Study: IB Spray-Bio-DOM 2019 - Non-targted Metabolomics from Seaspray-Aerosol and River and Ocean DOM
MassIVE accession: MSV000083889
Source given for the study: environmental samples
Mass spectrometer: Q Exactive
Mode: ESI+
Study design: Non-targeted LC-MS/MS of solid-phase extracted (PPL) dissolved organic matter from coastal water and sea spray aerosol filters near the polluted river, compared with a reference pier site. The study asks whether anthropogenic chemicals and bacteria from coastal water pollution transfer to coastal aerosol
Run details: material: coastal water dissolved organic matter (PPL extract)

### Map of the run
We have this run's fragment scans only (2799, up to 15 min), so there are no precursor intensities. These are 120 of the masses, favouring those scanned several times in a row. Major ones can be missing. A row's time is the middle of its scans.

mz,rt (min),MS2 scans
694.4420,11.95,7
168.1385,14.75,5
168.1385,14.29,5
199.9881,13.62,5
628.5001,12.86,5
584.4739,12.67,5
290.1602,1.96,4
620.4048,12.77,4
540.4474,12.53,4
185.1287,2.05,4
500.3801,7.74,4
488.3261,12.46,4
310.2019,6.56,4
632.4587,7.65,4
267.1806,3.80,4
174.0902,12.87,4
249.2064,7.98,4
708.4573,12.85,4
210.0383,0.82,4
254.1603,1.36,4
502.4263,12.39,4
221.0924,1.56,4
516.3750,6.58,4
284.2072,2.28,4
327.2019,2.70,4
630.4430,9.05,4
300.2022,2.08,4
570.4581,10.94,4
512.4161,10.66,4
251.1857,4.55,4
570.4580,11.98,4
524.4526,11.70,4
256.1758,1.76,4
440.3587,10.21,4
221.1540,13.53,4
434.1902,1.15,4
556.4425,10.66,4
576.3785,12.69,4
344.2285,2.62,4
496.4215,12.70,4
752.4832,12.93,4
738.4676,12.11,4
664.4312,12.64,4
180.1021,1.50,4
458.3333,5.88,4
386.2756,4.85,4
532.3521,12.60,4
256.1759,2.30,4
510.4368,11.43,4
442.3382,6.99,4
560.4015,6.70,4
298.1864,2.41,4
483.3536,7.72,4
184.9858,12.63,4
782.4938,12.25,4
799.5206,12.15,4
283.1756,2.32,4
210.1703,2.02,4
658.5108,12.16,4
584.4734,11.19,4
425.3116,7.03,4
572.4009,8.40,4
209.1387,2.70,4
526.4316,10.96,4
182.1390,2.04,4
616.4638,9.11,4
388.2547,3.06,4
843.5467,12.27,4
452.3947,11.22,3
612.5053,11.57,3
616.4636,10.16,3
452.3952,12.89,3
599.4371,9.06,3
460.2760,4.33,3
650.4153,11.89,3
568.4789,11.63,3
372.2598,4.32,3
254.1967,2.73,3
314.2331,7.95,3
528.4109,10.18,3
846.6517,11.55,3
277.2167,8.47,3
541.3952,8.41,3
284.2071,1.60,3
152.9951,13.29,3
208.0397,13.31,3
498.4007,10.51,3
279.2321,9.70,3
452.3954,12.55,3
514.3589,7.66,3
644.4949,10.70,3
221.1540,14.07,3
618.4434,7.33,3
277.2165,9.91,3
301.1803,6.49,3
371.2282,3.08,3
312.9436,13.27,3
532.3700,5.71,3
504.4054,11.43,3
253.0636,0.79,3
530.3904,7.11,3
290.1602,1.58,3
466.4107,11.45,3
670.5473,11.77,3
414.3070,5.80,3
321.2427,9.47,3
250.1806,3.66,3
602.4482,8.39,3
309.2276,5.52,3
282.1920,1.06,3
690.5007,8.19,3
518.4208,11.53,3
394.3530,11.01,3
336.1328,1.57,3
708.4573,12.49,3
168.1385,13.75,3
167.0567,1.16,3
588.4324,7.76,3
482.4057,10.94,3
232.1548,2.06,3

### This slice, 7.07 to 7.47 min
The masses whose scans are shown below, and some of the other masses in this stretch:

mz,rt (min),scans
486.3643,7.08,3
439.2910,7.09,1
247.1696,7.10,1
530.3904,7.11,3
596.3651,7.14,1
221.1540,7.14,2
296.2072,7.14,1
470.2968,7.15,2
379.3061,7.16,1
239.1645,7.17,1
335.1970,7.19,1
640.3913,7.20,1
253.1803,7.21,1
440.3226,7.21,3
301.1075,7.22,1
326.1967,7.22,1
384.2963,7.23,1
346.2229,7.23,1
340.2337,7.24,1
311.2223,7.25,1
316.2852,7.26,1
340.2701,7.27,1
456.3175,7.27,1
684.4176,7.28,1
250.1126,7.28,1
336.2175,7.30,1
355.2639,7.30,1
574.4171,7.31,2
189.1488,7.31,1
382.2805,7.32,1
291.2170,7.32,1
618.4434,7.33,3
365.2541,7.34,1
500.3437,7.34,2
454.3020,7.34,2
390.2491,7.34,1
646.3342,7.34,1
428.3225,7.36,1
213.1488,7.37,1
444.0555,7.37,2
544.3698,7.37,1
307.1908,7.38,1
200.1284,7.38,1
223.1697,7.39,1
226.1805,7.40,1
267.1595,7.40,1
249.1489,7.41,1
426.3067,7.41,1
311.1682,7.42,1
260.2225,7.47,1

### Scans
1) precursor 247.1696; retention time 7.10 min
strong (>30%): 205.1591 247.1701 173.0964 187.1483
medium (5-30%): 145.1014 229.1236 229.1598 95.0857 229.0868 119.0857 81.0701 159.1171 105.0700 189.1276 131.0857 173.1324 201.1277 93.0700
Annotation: Composition C16H23O2+; not identified further.
Peak formulas, by exact mass: 81.0701 C6H9+; 93.0700 C7H9+; 95.0857 C7H11+; 105.0700 C8H9+; 119.0857 C9H11+; 131.0857 C10H11+; 145.1014 C11H13+; 159.1171 C12H15+ (C4H8O2 lost); 173.0964 C12H13O+ (C4H10O lost); 173.1324 C13H17+ (C3H6O2 lost); 187.1483 C14H19+ (C2H4O2 lost); 189.1276 C13H17O+ (C3H6O lost); 201.1277 C14H17O+ (C2H6O lost); 205.1591 C14H21O+ (C2H2O lost); 229.1598 C16H21O+ (H2O lost); 247.1701 C16H23O2+ (precursor)

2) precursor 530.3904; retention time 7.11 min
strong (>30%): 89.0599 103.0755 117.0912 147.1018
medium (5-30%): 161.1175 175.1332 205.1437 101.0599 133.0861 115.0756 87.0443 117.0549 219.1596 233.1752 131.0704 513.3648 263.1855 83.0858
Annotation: C25H56NO10+; most likely C25H52O10 as [M+NH4]+. No structure assigned. Class: Organooxygen compounds.
Peak formulas, by exact mass: 83.0858 C6H11+; 87.0443 C4H7O2+; 89.0599 C4H9O2+; 101.0599 C5H9O2+; 103.0755 C5H11O2+; 115.0756 C6H11O2+; 117.0549 C5H9O3+; 117.0912 C6H13O2+; 131.0704 C6H11O3+; 147.1018 C7H15O3+; 161.1175 C8H17O3+; 175.1332 C9H19O3+; 205.1437 C10H21O4+; 219.1596 C11H23O4+; 233.1752 C12H25O4+; 263.1855 C13H27O5+; 513.3648 C25H53O10+ (NH3 lost)

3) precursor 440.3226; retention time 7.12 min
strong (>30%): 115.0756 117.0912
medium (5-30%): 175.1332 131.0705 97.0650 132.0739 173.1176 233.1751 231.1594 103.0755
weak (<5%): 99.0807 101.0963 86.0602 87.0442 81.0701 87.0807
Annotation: C21H46NO8+; most likely C21H42O8 as [M+NH4]+. No structure assigned. Class: Organooxygen compounds.
Peak formulas, by exact mass: 97.0650 C6H9O+; 99.0807 C6H11O+; 101.0963 C6H13O+; 103.0755 C5H11O2+; 115.0756 C6H11O2+; 117.0912 C6H13O2+; 131.0705 C6H11O3+; 173.1176 C9H17O3+; 175.1332 C9H19O3+; 231.1594 C12H23O4+; 233.1751 C12H25O4+
Candidates for C21H42O8 [M+NH4]+, with the chance of each: 0.13 CC(O)COC(C)COC(C)COC(C)COC(C)COC(C)COCC1CO1 (in silico); 0.87 not listed

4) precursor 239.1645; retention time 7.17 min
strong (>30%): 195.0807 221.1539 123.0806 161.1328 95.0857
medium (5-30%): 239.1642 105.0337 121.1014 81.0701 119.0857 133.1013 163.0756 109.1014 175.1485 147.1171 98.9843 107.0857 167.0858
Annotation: Composition C14H23O3+; not identified further.
Peak formulas, by exact mass: 81.0701 C6H9+; 95.0857 C7H11+; 105.0337 C7H5O+; 107.0857 C8H11+; 109.1014 C8H13+; 119.0857 C9H11+; 121.1014 C9H13+; 123.0806 C8H11O+; 147.1171 C11H15+ (C3H8O3 lost); 161.1328 C12H17+ (C2H6O3 lost); 175.1485 C13H19+ (CH2O2 + H2O lost); 221.1539 C14H21O2+ (H2O lost); 239.1642 C14H23O3+ (precursor)

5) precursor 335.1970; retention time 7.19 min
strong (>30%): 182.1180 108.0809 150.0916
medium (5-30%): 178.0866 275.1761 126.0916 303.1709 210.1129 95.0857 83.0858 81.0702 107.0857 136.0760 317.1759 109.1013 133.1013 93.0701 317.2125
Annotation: Composition C18H27N2O4+; not identified further.
Peak formulas, by exact mass: 81.0702 C6H9+; 83.0858 C6H11+; 93.0701 C7H9+; 95.0857 C7H11+; 107.0857 C8H11+; 108.0809 C7H10N+; 109.1013 C8H13+; 126.0916 C7H12NO+; 136.0760 C8H10NO+; 150.0916 C9H12NO+; 178.0866 C10H12NO2+; 182.1180 C10H16NO2+; 210.1129 C11H16NO3+; 275.1761 C16H23N2O2+ (C2H4O2 lost); 303.1709 C17H23N2O3+ (CH4O lost)

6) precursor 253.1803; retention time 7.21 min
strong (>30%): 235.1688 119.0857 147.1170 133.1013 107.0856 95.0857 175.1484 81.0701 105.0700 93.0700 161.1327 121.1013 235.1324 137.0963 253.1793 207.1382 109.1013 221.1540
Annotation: Composition C15H25O3+; not identified further.
Peak formulas, by exact mass: 81.0701 C6H9+; 93.0700 C7H9+; 95.0857 C7H11+; 105.0700 C8H9+; 107.0856 C8H11+; 109.1013 C8H13+; 119.0857 C9H11+; 121.1013 C9H13+; 137.0963 C9H13O+; 147.1170 C11H15+; 161.1327 C12H17+ (C3H8O3 lost); 175.1484 C13H19+ (C2H6O3 lost); 207.1382 C13H19O2+ (C2H6O lost); 221.1540 C14H21O2+ (CH4O lost); 235.1688 C15H23O2+ (H2O lost); 253.1793 C15H25O3+ (precursor)

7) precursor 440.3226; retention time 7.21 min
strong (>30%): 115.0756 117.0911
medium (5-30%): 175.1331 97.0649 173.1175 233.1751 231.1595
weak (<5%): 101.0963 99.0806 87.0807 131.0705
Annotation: C21H46NO8+; most likely C21H42O8 as [M+NH4]+. No structure assigned. Class: Organooxygen compounds.
Peak formulas, by exact mass: 97.0649 C6H9O+; 115.0756 C6H11O2+; 117.0911 C6H13O2+; 173.1175 C9H17O3+; 175.1331 C9H19O3+; 231.1595 C12H23O4+; 233.1751 C12H25O4+
Candidates for C21H42O8 [M+NH4]+, with the chance of each: 0.13 CC(O)COC(C)COC(C)COC(C)COC(C)COC(C)COCC1CO1 (in silico); 0.87 not listed

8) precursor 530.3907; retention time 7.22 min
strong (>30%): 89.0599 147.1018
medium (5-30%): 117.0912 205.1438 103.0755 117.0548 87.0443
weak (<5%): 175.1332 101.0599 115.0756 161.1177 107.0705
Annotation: C25H56NO10+; most likely C25H52O10 as [M+NH4]+. No structure assigned. Class: Organooxygen compounds.
Peak formulas, by exact mass: 87.0443 C4H7O2+; 89.0599 C4H9O2+; 103.0755 C5H11O2+; 117.0548 C5H9O3+; 117.0912 C6H13O2+; 147.1018 C7H15O3+; 175.1332 C9H19O3+; 205.1438 C10H21O4+
Candidates for C25H52O10 [M+NH4]+, with the chance of each: 0.16 CC(CO)OCC(C)OCC(C)OCC(C)OCC(C)OCC(C)OCC(C)OCCOCCO (in silico); 0.03 CC(O)COC(C)COC(C)COC(C)COC(C)COC(C)COC(C)COCCOCCO (in silico); 0.81 not listed

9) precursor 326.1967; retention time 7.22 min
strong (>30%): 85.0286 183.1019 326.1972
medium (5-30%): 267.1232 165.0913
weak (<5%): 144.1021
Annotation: CAR 10:3;O, C17H27NO5, [M+H]+; acylcarnitine by its class-specific fragments. The places of the oxygens and of any double bond are not determined.
Peak formulas, by exact mass: 85.0286 C4H5O2+; 165.0913 C10H13O2+; 183.1019 C10H15O3+; 267.1232 C14H19O5+ (C3H9N lost); 326.1972 C17H28NO5+ (precursor)

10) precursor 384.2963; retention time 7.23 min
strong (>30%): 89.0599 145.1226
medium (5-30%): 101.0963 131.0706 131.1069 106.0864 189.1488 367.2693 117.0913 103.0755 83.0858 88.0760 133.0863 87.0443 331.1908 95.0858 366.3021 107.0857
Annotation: C18H42NO7+; most likely C18H38O7 as [M+NH4]+. No structure assigned. Class: Organooxygen compounds.
Peak formulas, by exact mass: 83.0858 C6H11+; 87.0443 C4H7O2+; 89.0599 C4H9O2+; 95.0858 C7H11+; 101.0963 C6H13O+; 103.0755 C5H11O2+; 107.0857 C8H11+; 117.0913 C6H13O2+; 131.0706 C6H11O3+; 131.1069 C7H15O2+; 145.1226 C8H17O2+; 189.1488 C10H21O3+; 367.2693 C18H39O7+ (NH3 lost)

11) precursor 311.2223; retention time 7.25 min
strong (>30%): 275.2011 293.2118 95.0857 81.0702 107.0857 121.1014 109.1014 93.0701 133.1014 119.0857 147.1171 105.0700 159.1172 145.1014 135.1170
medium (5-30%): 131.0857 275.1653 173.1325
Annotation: Composition C18H31O4+; not identified further.
Peak formulas, by exact mass: 81.0702 C6H9+; 93.0701 C7H9+; 95.0857 C7H11+; 105.0700 C8H9+; 107.0857 C8H11+; 109.1014 C8H13+; 119.0857 C9H11+; 121.1014 C9H13+; 131.0857 C10H11+; 135.1170 C10H15+; 145.1014 C11H13+; 147.1171 C11H15+; 159.1172 C12H15+; 275.2011 C18H27O2+ (2 H2O lost); 293.2118 C18H29O3+ (H2O lost)

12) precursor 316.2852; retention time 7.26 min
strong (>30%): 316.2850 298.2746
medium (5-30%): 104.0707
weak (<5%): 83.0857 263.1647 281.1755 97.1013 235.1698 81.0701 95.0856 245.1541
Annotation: C18H38NO3+; most likely C18H37NO3 as [M+H]+. No structure assigned.
Peak formulas, by exact mass: 83.0857 C6H11+; 104.0707 C4H10NO2+; 298.2746 C18H36NO2+ (H2O lost); 316.2850 C18H38NO3+ (precursor)

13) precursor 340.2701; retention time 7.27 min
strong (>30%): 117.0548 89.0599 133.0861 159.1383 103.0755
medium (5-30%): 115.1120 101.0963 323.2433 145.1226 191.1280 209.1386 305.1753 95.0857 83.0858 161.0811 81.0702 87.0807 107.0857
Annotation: C16H38NO6+; most likely C16H34O6 as [M+NH4]+. No structure assigned. Class: Organooxygen compounds.
Peak formulas, by exact mass: 81.0702 C6H9+; 83.0858 C6H11+; 87.0807 C5H11O+; 89.0599 C4H9O2+; 95.0857 C7H11+; 101.0963 C6H13O+; 103.0755 C5H11O2+; 107.0857 C8H11+; 115.1120 C7H15O+; 117.0548 C5H9O3+; 145.1226 C8H17O2+; 159.1383 C9H19O2+; 161.0811 C7H13O4+; 209.1386 C9H21O5+; 323.2433 C16H35O6+ (NH3 lost)

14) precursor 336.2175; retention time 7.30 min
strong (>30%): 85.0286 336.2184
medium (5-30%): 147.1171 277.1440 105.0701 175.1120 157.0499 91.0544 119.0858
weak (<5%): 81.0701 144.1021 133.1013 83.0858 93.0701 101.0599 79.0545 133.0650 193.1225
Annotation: Composition C19H30NO4+; not identified further. Class: Fatty Acyls.
Peak formulas, by exact mass: 85.0286 C4H5O2+; 91.0544 C7H7+; 105.0701 C8H9+; 119.0858 C9H11+; 147.1171 C11H15+; 157.0499 C7H9O4+; 175.1120 C12H15O+; 277.1440 C16H21O4+ (C3H9N lost); 336.2184 C19H30NO4+ (precursor)

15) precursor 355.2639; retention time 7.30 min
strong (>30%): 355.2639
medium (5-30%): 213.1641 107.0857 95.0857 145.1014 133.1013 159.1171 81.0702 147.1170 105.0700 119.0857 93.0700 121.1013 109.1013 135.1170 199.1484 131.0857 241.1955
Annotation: Composition C24H35O2+; not identified further. Class: Steroids and steroid derivatives.
Peak formulas, by exact mass: 81.0702 C6H9+; 93.0700 C7H9+; 95.0857 C7H11+; 105.0700 C8H9+; 107.0857 C8H11+; 109.1013 C8H13+; 119.0857 C9H11+; 121.1013 C9H13+; 131.0857 C10H11+; 135.1170 C10H15+; 145.1014 C11H13+; 147.1170 C11H15+; 159.1171 C12H15+; 199.1484 C15H19+; 213.1641 C16H21+; 241.1955 C18H25+; 355.2639 C24H35O2+ (precursor)

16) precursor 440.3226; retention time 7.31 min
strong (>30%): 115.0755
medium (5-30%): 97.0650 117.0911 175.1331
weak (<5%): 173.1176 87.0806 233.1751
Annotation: C21H46NO8+; most likely C21H42O8 as [M+NH4]+. No structure assigned. Class: Organooxygen compounds.
Peak formulas, by exact mass: 97.0650 C6H9O+; 115.0755 C6H11O2+; 117.0911 C6H13O2+; 173.1176 C9H17O3+; 175.1331 C9H19O3+
Candidates for C21H42O8 [M+NH4]+, with the chance of each: 0.13 CC(O)COC(C)COC(C)COC(C)COC(C)COC(C)COCC1CO1 (in silico); 0.87 not listed

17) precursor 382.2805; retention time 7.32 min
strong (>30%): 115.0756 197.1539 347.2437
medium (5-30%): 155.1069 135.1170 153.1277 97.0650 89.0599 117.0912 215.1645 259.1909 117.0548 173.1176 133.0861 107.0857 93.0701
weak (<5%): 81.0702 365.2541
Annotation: [M+NH4]+ of C18H36O7; a weak lead is O=C(CCCCCCCCCO)OCCOCCOCCOCCO or something close to it.
Peak formulas, by exact mass: 81.0702 C6H9+; 89.0599 C4H9O2+; 93.0701 C7H9+; 97.0650 C6H9O+; 107.0857 C8H11+; 115.0756 C6H11O2+; 117.0548 C5H9O3+; 117.0912 C6H13O2+; 135.1170 C10H15+; 153.1277 C10H17O+; 155.1069 C9H15O2+; 173.1176 C9H17O3+; 197.1539 C12H21O2+; 347.2437 C18H35O6+ (H2O + NH3 lost); 365.2541 C18H37O7+ (NH3 lost)
Candidates for C18H36O7 [M+NH4]+, with the chance of each: 0.37 O=C(CCCCCCCCCO)OCCOCCOCCOCCO; 0.63 not listed

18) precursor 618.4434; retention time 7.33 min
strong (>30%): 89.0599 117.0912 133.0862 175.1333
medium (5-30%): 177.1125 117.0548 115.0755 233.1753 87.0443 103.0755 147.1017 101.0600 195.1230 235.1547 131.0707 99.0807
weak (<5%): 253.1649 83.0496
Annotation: C29H64NO12+; most likely C29H60O12 as [M+NH4]+. No structure assigned. Class: Organooxygen compounds.
Peak formulas, by exact mass: 87.0443 C4H7O2+; 89.0599 C4H9O2+; 99.0807 C6H11O+; 101.0600 C5H9O2+; 103.0755 C5H11O2+; 115.0755 C6H11O2+; 117.0548 C5H9O3+; 117.0912 C6H13O2+; 131.0707 C6H11O3+; 147.1017 C7H15O3+; 175.1333 C9H19O3+; 177.1125 C8H17O4+; 195.1230 C8H19O5+; 233.1753 C12H25O4+; 235.1547 C11H23O5+; 253.1649 C11H25O6+

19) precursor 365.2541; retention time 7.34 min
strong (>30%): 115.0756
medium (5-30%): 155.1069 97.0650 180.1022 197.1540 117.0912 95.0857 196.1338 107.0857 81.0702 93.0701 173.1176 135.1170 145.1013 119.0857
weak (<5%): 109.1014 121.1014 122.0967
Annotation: Elutes with scan 17, and the two masses fit one molecule, C18H36O7, as [M+NH4]+ there and [M+H]+ here. That would make the ion C18H37O7+.
Peak formulas, by exact mass: 81.0702 C6H9+; 93.0701 C7H9+; 95.0857 C7H11+; 97.0650 C6H9O+; 107.0857 C8H11+; 109.1014 C8H13+; 115.0756 C6H11O2+; 117.0912 C6H13O2+; 119.0857 C9H11+; 121.1014 C9H13+; 135.1170 C10H15+; 145.1013 C11H13+; 155.1069 C9H15O2+; 173.1176 C9H17O3+; 197.1540 C12H21O2+

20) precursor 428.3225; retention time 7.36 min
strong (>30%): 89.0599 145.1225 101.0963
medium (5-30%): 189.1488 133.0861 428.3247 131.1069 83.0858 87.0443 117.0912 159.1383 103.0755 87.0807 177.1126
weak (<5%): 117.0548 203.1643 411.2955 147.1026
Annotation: C20H46NO8+; most likely C20H42O8 as [M+NH4]+. No structure assigned. Class: Organooxygen compounds.
Peak formulas, by exact mass: 83.0858 C6H11+; 87.0443 C4H7O2+; 87.0807 C5H11O+; 89.0599 C4H9O2+; 101.0963 C6H13O+; 103.0755 C5H11O2+; 117.0548 C5H9O3+; 117.0912 C6H13O2+; 131.1069 C7H15O2+; 145.1225 C8H17O2+; 147.1026 C7H15O3+; 159.1383 C9H19O2+; 177.1126 C8H17O4+; 189.1488 C10H21O3+; 203.1643 C11H23O3+; 411.2955 C20H43O8+ (NH3 lost); 428.3247 C20H46NO8+ (precursor)

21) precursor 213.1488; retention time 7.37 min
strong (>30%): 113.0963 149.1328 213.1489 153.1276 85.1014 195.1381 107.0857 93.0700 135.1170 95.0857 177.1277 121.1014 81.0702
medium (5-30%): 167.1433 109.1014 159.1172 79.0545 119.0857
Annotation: Composition C12H21O3+; not identified further.
Peak formulas, by exact mass: 79.0545 C6H7+; 81.0702 C6H9+; 85.1014 C6H13+; 93.0700 C7H9+; 95.0857 C7H11+; 107.0857 C8H11+; 109.1014 C8H13+; 113.0963 C7H13O+; 119.0857 C9H11+; 121.1014 C9H13+ (C3H8O3 lost); 135.1170 C10H15+ (C2H6O3 lost); 149.1328 C11H17+ (CH2O2 + H2O lost); 153.1276 C10H17O+ (C2H4O2 lost); 159.1172 C12H15+ (3 H2O lost); 167.1433 C11H19O+ (CH2O2 lost); 177.1277 C12H17O+ (2 H2O lost); 195.1381 C12H19O2+ (H2O lost); 213.1489 C12H21O3+ (precursor)

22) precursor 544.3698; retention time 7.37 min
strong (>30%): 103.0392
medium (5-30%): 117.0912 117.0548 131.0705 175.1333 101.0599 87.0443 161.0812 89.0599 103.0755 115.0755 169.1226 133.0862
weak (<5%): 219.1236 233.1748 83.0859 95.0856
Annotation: C25H54NO11+; most likely C25H50O11 as [M+NH4]+. No structure assigned. Class: Carboxylic acids and derivatives.
Peak formulas, by exact mass: 87.0443 C4H7O2+; 89.0599 C4H9O2+; 101.0599 C5H9O2+; 103.0392 C4H7O3+; 103.0755 C5H11O2+; 115.0755 C6H11O2+; 117.0548 C5H9O3+; 117.0912 C6H13O2+; 131.0705 C6H11O3+; 161.0812 C7H13O4+; 169.1226 C10H17O2+; 175.1333 C9H19O3+

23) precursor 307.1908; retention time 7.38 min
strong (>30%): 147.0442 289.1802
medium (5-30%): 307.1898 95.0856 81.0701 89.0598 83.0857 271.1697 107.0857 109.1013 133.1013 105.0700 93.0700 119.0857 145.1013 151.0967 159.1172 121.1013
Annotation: Composition C18H27O4+; not identified further.
Peak formulas, by exact mass: 81.0701 C6H9+; 83.0857 C6H11+; 93.0700 C7H9+; 95.0856 C7H11+; 105.0700 C8H9+; 107.0857 C8H11+; 109.1013 C8H13+; 119.0857 C9H11+; 121.1013 C9H13+; 145.1013 C11H13+; 147.0442 C9H7O2+; 151.0967 C6H15O4+; 159.1172 C12H15+; 271.1697 C18H23O2+ (2 H2O lost); 289.1802 C18H25O3+ (H2O lost); 307.1898 C18H27O4+ (precursor)

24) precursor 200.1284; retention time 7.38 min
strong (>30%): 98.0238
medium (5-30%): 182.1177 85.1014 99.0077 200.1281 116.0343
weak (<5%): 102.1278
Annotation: Composition C10H18NO3+; not identified further. Class: Fatty Acyls.
Peak formulas, by exact mass: 85.1014 C6H13+; 98.0238 C4H4NO2+; 99.0077 C4H3O3+; 116.0343 C4H6NO3+ (C6H12 lost); 182.1177 C10H16NO2+ (H2O lost); 200.1281 C10H18NO3+ (precursor)

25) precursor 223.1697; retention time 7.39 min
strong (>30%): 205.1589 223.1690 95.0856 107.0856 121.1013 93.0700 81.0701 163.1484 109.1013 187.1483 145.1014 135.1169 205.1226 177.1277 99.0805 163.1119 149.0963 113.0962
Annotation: C14H23O2+; most likely C14H22O2 as [M+H]+. No structure assigned.
Peak formulas, by exact mass: 81.0701 C6H9+; 93.0700 C7H9+; 95.0856 C7H11+; 99.0805 C6H11O+; 107.0856 C8H11+; 109.1013 C8H13+; 113.0962 C7H13O+; 121.1013 C9H13+; 135.1169 C10H15+ (C4H8O2 lost); 145.1014 C11H13+; 149.0963 C10H13O+ (C4H10O lost); 163.1119 C11H15O+ (C3H8O lost); 163.1484 C12H19+ (C2H4O2 lost); 177.1277 C12H17O+ (C2H6O lost); 187.1483 C14H19+ (2 H2O lost); 205.1589 C14H21O+ (H2O lost); 223.1690 C14H23O2+ (precursor)

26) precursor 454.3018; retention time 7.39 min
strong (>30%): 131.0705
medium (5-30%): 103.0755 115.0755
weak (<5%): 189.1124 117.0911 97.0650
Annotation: Tentative composition C21H44NO9+.
Peak formulas, by exact mass: 103.0755 C5H11O2+; 115.0755 C6H11O2+; 131.0705 C6H11O3+; 189.1124 C9H17O4+

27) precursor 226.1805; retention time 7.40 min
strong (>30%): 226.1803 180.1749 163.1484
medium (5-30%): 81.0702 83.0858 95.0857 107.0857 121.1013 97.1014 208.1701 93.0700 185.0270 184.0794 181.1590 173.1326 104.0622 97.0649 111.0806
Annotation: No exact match. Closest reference: Brassylic acid, O=C(O)CCCCCCCCCCCC(=O)O ([M+H-H2O]+ 227.1642), shifted by -0.9840 (+HN -O). Ion formula C13H24NO2+. Treat the relationship as a lead only.
Peak formulas, by exact mass: 81.0702 C6H9+; 83.0858 C6H11+; 93.0700 C7H9+; 95.0857 C7H11+; 97.0649 C6H9O+; 97.1014 C7H13+; 107.0857 C8H11+; 111.0806 C7H11O+; 121.1013 C9H13+; 163.1484 C12H19+ (CH5NO2 lost); 173.1326 C13H17+ (2 H2O + NH3 lost); 180.1749 C12H22N+ (CH2O2 lost); 181.1590 C12H21O+ (CH3NO lost); 208.1701 C13H22NO+ (H2O lost); 226.1803 C13H24NO2+ (precursor)

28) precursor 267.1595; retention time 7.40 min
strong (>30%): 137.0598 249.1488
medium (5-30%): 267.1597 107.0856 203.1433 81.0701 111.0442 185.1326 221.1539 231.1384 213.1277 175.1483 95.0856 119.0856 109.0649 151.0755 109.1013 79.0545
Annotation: Composition C15H23O4+; not identified further.
Peak formulas, by exact mass: 79.0545 C6H7+; 81.0701 C6H9+; 95.0856 C7H11+; 107.0856 C8H11+; 109.0649 C7H9O+; 109.1013 C8H13+; 111.0442 C6H7O2+; 119.0856 C9H11+; 137.0598 C8H9O2+; 151.0755 C9H11O2+; 175.1483 C13H19+ (C2H4O4 lost); 185.1326 C14H17+; 203.1433 C14H19O+ (CH2O2 + H2O lost); 213.1277 C15H17O+ (3 H2O lost); 221.1539 C14H21O2+ (CH2O2 lost); 231.1384 C15H19O2+ (2 H2O lost); 249.1488 C15H21O3+ (H2O lost); 267.1597 C15H23O4+ (precursor)

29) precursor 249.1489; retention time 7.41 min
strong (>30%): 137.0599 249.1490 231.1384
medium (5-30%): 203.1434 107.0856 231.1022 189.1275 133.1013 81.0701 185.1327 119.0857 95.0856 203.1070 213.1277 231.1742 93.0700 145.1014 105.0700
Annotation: Composition C15H21O3+; not identified further.
Peak formulas, by exact mass: 81.0701 C6H9+; 93.0700 C7H9+; 95.0856 C7H11+; 105.0700 C8H9+; 107.0856 C8H11+; 119.0857 C9H11+; 137.0599 C8H9O2+; 145.1014 C11H13+; 185.1327 C14H17+ (CH2O2 + H2O lost); 189.1275 C13H17O+ (C2H4O2 lost); 203.1070 C13H15O2+ (C2H6O lost); 203.1434 C14H19O+ (CH2O2 lost); 213.1277 C15H17O+ (2 H2O lost); 231.1384 C15H19O2+ (H2O lost); 249.1490 C15H21O3+ (precursor)

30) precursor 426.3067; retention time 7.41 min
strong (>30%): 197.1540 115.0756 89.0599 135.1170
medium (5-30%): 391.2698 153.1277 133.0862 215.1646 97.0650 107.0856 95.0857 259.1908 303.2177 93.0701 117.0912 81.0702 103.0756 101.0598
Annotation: C20H44NO8+; most likely C20H40O8 as [M+NH4]+. No structure assigned.
Peak formulas, by exact mass: 81.0702 C6H9+; 89.0599 C4H9O2+; 93.0701 C7H9+; 95.0857 C7H11+; 97.0650 C6H9O+; 101.0598 C5H9O2+; 103.0756 C5H11O2+; 107.0856 C8H11+; 115.0756 C6H11O2+; 117.0912 C6H13O2+; 135.1170 C10H15+; 153.1277 C10H17O+; 197.1540 C12H21O2+; 215.1646 C12H23O3+; 391.2698 C20H39O7+ (H2O + NH3 lost)
Candidates for C20H40O8 [M+NH4]+, with the chance of each: 0.11 O=C(CCCCCCCCCO)OCCOCCOCCOCCOCCO (in silico); 0.89 not listed

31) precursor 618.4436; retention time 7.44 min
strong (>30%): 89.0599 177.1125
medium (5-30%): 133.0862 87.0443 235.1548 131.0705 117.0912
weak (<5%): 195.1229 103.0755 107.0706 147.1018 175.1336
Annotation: C29H64NO12+; most likely C29H60O12 as [M+NH4]+. No structure assigned. Class: Organooxygen compounds.
Peak formulas, by exact mass: 87.0443 C4H7O2+; 89.0599 C4H9O2+; 117.0912 C6H13O2+; 131.0705 C6H11O3+; 177.1125 C8H17O4+; 235.1548 C11H23O5+
Candidates for C29H60O12 [M+NH4]+, with the chance of each: 0.19 CC(CO)OCC(C)OCC(C)OCC(C)OCC(C)OCC(C)OCC(C)OCCOCCOCCOCCO (in silico); 0.81 not listed

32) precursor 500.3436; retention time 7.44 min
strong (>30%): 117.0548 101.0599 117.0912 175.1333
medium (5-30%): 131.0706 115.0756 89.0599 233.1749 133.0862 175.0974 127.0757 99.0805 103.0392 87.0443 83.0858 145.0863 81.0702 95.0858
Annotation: C23H50NO10+; most likely C23H46O10 as [M+NH4]+. No structure assigned.
Peak formulas, by exact mass: 81.0702 C6H9+; 83.0858 C6H11+; 87.0443 C4H7O2+; 89.0599 C4H9O2+; 95.0858 C7H11+; 99.0805 C6H11O+; 101.0599 C5H9O2+; 103.0392 C4H7O3+; 115.0756 C6H11O2+; 117.0548 C5H9O3+; 117.0912 C6H13O2+; 127.0757 C7H11O2+; 131.0706 C6H11O3+; 145.0863 C7H13O3+; 175.0974 C8H15O4+; 175.1333 C9H19O3+; 233.1749 C12H25O4+
Candidates for C23H46O10 [M+NH4]+, with the chance of each: 0.07 CC(O)COC(C)COC(C)COC(C)COC(C)COC(C)COC(C)COCC(=O)O (in silico); 0.04 CC(CO)OCC(C)OCC(C)OCC(C)OCC(C)OCC(C)OCC(C)OCC(=O)O (in silico); 0.89 not listed

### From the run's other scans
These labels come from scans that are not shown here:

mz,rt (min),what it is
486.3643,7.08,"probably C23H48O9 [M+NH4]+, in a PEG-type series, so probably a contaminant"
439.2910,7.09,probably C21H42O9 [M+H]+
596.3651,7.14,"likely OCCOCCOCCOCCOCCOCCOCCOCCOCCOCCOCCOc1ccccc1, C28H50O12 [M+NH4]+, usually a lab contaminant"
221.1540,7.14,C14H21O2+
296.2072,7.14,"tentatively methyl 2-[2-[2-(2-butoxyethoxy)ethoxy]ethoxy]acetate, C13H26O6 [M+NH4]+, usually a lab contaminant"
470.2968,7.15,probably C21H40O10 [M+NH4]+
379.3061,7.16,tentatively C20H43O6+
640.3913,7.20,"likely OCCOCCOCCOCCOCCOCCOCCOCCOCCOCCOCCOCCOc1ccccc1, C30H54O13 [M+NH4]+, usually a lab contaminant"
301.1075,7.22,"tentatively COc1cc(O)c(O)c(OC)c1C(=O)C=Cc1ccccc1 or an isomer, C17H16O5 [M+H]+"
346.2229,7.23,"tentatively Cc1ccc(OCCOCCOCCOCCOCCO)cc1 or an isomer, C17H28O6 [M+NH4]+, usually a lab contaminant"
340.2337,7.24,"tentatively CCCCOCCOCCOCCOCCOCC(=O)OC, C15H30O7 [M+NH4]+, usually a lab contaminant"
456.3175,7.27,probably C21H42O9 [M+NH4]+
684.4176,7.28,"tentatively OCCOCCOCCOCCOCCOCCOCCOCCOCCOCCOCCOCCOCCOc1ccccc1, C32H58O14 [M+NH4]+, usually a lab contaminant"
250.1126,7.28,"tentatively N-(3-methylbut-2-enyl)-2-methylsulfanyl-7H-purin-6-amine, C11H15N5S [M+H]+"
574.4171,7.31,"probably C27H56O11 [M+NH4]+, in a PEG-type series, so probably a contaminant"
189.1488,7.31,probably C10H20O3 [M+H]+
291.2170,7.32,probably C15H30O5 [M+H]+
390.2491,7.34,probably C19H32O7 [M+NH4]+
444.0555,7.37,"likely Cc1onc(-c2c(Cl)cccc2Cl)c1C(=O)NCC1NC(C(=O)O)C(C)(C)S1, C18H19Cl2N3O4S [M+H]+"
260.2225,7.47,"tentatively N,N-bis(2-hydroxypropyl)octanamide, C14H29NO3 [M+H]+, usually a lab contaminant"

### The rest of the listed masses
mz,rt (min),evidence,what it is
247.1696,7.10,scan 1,C16H23O2+
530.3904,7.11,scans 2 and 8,"probably C25H52O10 [M+NH4]+, in a PEG-type series, so probably a contaminant"
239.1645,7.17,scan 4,C14H23O3+
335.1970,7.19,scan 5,C18H27N2O4+
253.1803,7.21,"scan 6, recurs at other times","C15H25O3+ (perhaps background, or a peak's tail)"
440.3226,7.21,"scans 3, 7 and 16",probably C21H42O8 [M+NH4]+
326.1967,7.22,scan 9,"CAR 10:3;O, C17H27NO5 [M+H]+"
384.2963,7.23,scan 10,"probably C18H38O7 [M+NH4]+, in a PEG-type series, so probably a contaminant"
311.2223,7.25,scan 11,C18H31O4+
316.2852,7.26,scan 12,probably C18H37NO3 [M+H]+
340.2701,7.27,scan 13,"probably C16H34O6 [M+NH4]+, in a PEG-type series, so probably a contaminant"
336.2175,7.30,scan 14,C19H30NO4+
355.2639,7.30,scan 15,C24H35O2+
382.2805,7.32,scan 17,"tentatively O=C(CCCCCCCCCO)OCCOCCOCCOCCO or an isomer, C18H36O7 [M+NH4]+, usually a lab contaminant"
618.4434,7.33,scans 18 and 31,"probably C29H60O12 [M+NH4]+, in a PEG-type series, so probably a contaminant"
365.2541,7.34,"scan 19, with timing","probably [M+H]+ of the molecule that gives 382.2805 (tentatively O=C(CCCCCCCCCO)OCCOCCOCCOCCO or an isomer), usually a lab contaminant"
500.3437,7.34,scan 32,probably C23H46O10 [M+NH4]+
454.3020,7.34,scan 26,tentatively C21H44NO9+
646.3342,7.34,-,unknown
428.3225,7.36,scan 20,"probably C20H42O8 [M+NH4]+, in a PEG-type series, so probably a contaminant"
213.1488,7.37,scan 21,C12H21O3+
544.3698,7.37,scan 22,probably C25H50O11 [M+NH4]+
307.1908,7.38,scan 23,C18H27O4+
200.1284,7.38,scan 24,C10H18NO3+
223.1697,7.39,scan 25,probably C14H22O2 [M+H]+
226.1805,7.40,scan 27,C13H24NO2+
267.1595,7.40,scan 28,C15H23O4+
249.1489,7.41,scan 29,C15H21O3+
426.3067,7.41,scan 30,"probably C20H40O8 [M+NH4]+, in a PEG-type series, so probably a contaminant"
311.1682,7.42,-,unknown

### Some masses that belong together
- At 7.32 min, 2 masses probably come from one molecule, tentatively O=C(CCCCCCCCCO)OCCOCCOCCOCCO or an isomer (C18H36O7), usually a lab contaminant: 382.2805 [M+NH4]+ and 365.2541 [M+H]+.